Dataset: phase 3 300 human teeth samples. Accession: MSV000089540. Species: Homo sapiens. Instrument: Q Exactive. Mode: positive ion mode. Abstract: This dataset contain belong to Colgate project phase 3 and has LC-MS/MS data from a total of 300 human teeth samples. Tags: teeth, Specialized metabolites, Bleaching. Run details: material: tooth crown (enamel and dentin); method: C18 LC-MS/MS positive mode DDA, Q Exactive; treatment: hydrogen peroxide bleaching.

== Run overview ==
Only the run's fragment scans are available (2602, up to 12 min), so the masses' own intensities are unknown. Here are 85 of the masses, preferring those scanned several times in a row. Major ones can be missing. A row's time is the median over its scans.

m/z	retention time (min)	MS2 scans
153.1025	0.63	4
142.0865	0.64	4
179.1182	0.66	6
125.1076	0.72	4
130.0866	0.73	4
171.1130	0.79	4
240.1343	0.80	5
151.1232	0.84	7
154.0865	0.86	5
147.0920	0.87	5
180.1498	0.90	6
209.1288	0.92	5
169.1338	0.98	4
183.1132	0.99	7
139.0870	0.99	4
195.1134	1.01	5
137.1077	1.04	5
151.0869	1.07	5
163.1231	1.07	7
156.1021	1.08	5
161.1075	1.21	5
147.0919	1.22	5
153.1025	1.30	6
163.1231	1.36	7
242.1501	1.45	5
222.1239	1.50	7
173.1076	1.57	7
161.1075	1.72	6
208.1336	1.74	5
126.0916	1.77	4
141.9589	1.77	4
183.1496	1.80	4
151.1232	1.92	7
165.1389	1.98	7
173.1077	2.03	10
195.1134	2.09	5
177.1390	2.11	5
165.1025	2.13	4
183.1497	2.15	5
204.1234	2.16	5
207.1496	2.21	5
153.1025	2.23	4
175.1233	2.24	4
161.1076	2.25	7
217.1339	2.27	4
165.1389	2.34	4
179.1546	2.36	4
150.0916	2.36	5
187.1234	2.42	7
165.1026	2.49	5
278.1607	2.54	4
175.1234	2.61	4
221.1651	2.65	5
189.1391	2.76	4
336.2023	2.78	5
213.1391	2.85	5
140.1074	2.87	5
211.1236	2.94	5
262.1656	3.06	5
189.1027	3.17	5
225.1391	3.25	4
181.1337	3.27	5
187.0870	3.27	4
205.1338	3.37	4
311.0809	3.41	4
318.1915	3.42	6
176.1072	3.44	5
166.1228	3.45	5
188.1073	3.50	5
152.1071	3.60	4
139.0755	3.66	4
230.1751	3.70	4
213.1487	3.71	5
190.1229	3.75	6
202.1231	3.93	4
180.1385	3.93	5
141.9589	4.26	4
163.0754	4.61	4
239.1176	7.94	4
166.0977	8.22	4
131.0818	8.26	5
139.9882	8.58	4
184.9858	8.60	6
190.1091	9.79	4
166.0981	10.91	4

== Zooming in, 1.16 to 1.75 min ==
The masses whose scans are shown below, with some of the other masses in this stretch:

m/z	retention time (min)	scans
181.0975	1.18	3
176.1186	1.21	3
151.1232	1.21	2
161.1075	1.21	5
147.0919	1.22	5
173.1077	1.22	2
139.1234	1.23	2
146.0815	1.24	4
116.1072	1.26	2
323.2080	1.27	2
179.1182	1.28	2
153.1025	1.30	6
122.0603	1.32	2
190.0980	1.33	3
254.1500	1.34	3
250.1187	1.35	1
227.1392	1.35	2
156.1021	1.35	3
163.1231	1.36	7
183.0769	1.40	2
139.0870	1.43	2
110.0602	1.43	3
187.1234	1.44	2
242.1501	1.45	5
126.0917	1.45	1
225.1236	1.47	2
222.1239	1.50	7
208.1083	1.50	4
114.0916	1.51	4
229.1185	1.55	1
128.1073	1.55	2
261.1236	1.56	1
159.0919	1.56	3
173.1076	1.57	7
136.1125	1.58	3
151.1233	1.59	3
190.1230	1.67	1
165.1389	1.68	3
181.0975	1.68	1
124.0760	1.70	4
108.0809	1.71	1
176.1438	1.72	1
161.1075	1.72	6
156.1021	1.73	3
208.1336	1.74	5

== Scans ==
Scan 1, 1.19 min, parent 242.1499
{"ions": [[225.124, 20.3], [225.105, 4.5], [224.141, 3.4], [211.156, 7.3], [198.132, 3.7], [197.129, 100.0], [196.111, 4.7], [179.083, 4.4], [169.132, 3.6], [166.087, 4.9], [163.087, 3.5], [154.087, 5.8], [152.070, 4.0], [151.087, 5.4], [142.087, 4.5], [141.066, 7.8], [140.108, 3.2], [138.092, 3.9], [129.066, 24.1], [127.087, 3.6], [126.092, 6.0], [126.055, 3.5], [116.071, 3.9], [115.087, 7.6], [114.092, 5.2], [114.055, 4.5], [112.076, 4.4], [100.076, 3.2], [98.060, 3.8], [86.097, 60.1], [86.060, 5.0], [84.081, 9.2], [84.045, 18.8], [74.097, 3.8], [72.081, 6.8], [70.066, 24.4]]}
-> The ion is C11H20N3O3+. Class: Carboxylic acids and derivatives.
Possible structures for C11H19N3O3 [M+H]+ (probability):
- 0.13 CC(C)CC1NC(=O)C(CCC(N)=O)NC1=O
- 0.87 other

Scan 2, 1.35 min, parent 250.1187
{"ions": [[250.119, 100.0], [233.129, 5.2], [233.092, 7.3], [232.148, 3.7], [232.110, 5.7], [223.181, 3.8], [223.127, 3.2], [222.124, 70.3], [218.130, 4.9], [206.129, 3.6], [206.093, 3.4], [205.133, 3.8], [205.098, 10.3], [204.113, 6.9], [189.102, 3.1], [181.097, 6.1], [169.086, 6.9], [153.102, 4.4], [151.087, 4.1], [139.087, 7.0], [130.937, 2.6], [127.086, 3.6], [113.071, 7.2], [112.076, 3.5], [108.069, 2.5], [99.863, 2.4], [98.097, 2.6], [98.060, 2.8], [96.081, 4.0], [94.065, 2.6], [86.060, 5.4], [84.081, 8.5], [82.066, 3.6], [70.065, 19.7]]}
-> The ion is C12H16N3O3+.

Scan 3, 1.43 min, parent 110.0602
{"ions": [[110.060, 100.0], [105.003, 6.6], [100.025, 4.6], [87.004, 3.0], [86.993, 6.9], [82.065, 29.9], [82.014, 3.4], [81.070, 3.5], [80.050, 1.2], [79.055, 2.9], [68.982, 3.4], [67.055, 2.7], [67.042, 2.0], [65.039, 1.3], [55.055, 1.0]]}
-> The ion is C6H8NO+.

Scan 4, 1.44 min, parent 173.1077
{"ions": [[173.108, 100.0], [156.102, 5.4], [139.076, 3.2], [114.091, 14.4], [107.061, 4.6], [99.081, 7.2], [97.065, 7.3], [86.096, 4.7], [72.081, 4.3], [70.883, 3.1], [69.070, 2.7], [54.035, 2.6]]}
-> Ion formula probably C11H13N2+. This scan alone may not settle the call.

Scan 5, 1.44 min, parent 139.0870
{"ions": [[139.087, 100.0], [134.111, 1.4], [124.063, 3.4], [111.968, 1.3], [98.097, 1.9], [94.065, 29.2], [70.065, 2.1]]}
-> Ion formula probably C7H11N2O+.

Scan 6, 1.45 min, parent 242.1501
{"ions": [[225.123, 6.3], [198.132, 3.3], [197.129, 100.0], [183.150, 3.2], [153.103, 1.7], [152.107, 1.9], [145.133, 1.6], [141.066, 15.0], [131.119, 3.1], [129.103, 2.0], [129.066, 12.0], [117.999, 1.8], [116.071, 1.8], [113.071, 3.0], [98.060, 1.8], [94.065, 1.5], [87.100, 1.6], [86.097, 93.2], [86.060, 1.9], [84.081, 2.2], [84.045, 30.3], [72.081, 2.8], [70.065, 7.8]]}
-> [M+H]+ of C11H19N3O3; a weak lead is CC(C)CC1NC(=O)C(CCC(N)=O)NC1=O or something close to it. Class: Carboxylic acids and derivatives.

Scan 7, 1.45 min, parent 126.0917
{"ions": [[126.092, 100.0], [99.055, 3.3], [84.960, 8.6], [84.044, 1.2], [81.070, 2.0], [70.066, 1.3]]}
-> Ion formula probably C7H12NO+.

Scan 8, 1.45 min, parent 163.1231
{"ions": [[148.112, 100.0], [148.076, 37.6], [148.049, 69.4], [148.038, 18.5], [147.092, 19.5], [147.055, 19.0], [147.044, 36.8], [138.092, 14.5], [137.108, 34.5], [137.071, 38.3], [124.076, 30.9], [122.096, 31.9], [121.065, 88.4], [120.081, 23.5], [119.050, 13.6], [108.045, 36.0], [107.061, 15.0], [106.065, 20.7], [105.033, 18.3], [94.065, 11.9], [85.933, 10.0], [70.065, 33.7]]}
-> Ion formula probably C10H15N2+. This scan alone may not settle the call. Much of the strong signal is not assigned to this ion.

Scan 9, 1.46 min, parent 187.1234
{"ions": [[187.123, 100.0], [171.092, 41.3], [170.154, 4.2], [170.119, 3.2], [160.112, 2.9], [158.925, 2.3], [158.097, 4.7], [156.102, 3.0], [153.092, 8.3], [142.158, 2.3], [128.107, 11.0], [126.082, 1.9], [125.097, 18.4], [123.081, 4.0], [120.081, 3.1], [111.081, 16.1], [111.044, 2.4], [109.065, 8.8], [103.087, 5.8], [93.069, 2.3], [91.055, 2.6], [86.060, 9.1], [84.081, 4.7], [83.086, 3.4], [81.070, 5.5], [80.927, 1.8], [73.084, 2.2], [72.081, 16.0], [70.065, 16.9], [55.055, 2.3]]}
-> Ion formula probably C12H15N2+. This spectrum alone may not be enough to confirm it.

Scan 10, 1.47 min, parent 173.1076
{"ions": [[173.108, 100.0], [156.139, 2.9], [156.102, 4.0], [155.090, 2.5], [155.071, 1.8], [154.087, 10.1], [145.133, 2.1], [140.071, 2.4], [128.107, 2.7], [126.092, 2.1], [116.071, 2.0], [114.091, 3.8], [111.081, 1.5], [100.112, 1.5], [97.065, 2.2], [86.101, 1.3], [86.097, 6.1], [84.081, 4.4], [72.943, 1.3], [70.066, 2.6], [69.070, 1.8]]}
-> Ion formula probably C11H13N2+. This scan alone may not settle the call.

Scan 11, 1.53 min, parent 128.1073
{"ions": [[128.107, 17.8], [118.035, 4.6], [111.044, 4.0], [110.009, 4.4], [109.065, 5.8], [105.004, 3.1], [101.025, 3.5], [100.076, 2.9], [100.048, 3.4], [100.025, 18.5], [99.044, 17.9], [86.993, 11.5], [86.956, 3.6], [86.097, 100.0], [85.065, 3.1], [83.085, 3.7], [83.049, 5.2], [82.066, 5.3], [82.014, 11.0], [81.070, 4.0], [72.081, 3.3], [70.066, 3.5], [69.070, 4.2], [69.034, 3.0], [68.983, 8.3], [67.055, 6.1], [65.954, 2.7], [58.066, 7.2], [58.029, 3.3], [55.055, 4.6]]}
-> The ion is C7H14NO+. Possibly formed in the source.

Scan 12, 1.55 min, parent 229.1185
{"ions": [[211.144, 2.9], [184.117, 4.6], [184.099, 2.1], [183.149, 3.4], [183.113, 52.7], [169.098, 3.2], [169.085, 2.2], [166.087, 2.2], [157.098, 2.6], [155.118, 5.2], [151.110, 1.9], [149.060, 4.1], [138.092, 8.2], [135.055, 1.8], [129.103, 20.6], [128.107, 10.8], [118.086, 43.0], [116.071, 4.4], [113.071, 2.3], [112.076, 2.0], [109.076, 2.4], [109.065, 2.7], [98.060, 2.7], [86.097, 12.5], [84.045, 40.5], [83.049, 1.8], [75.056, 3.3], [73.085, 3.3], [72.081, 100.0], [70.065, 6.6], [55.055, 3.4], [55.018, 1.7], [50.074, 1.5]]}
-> The ion is C10H17N2O4+. Class: Carboxylic acids and derivatives.
Possible structures for C10H16N2O4 [M+H]+ (probability):
- 0.29 Pyroglutamylvaline, CC(C)C(NC(=O)C1CCC(=O)N1)C(=O)O
- 0.07 3-(3,6-dioxo-5-propan-2-ylpiperazin-2-yl)propanoic acid, CC(C)C1NC(=O)C(CCC(=O)O)NC1=O
- 0.64 other

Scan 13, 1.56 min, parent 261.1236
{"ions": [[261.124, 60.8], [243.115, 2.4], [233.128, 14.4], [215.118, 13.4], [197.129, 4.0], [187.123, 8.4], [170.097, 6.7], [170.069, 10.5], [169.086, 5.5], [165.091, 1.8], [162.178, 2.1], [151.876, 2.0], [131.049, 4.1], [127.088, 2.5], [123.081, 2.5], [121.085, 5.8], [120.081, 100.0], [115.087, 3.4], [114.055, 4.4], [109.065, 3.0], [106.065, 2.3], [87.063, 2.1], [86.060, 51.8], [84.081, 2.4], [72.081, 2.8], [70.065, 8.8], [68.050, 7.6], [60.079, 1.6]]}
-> Level 3: C14H16N2O3 | [M+H]+ | cyclo(-L-Phe-D-6-Hyp) or isomer | O=C1C(Cc2ccccc2)NC(=O)C2(O)CCCN12 Could also be cyclo(Phe-4-Hyp) (O=C1NC(Cc2ccccc2)C(=O)N2CC(O)CC12). (Organic acids and derivatives > Carboxylic acids and derivatives)

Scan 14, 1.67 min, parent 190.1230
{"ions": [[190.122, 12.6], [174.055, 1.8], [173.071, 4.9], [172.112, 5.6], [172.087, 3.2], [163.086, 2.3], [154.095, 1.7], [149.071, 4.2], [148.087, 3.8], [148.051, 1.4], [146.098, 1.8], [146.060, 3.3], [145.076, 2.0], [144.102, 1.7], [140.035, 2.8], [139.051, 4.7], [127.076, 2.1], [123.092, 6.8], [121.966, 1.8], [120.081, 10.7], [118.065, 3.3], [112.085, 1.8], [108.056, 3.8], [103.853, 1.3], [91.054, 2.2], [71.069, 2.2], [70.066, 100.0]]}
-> The ion is C12H16NO+.

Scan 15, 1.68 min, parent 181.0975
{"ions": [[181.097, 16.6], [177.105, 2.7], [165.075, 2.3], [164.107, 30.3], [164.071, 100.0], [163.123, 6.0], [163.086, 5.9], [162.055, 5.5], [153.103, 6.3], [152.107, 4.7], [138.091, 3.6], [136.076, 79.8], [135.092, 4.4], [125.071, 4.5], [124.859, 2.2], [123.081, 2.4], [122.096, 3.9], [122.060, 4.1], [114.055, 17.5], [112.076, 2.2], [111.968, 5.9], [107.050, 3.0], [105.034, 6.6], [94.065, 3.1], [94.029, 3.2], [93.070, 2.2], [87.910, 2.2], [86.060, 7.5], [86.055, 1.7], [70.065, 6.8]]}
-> The ion is C9H13N2O2+.

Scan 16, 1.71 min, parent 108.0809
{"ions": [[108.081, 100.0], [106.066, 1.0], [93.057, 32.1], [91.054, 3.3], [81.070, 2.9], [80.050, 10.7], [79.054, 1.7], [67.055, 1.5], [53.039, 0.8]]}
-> The ion is C7H10N+.

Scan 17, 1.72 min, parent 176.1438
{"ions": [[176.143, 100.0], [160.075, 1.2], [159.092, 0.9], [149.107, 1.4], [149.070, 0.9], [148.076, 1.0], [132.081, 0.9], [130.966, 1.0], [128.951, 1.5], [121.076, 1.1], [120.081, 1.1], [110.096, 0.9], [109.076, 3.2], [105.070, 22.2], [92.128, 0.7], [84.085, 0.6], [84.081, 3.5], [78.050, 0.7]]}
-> The ion is C12H18N+.

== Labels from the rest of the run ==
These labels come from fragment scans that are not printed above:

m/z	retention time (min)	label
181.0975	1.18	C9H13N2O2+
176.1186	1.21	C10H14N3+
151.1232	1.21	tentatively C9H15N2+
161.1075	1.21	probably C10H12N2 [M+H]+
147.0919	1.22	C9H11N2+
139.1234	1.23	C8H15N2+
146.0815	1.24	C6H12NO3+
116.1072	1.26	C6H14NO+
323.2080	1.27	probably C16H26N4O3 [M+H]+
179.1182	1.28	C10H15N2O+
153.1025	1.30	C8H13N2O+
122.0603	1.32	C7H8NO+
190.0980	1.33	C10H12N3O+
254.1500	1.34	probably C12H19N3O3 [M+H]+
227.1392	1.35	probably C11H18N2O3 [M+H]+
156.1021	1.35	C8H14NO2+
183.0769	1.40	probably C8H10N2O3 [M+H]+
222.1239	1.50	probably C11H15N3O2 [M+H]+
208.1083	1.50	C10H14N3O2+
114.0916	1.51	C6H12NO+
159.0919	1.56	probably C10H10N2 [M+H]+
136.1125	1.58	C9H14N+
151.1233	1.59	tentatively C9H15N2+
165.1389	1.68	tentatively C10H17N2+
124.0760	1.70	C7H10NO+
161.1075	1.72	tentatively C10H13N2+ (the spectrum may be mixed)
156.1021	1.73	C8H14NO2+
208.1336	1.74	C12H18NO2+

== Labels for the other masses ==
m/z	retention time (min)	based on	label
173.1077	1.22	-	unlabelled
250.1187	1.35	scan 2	C12H16N3O3+
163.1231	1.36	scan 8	tentatively C10H15N2+ (the spectrum may be mixed)
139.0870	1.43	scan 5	tentatively C7H11N2O+
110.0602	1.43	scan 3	probably C6H8NO+
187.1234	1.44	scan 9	tentatively C12H15N2+
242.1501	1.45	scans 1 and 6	tentatively CC(C)CC1NC(=O)C(CCC(N)=O)NC1=O or an isomer, C11H19N3O3 [M+H]+
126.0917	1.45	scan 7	tentatively C7H12NO+
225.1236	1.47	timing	probably [M+H-NH3]+ of the molecule that gives 242.1501 (tentatively CC(C)CC1NC(=O)C(CCC(N)=O)NC1=O or an isomer)
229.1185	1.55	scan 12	C10H17N2O4+
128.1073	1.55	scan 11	C7H14NO+
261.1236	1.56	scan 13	tentatively cyclo(-L-Phe-D-6-Hyp) or an isomer, C14H16N2O3 [M+H]+
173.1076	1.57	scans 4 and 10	tentatively C11H13N2+
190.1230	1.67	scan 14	C12H16NO+
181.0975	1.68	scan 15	C9H13N2O2+
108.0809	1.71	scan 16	C7H10N+
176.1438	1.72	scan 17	C12H18N+

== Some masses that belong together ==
- At 1.45 min, 2 masses probably come from one molecule, tentatively CC(C)CC1NC(=O)C(CCC(N)=O)NC1=O or an isomer (C11H19N3O3): 242.1501 [M+H]+ and 225.1236 [M+H-NH3]+.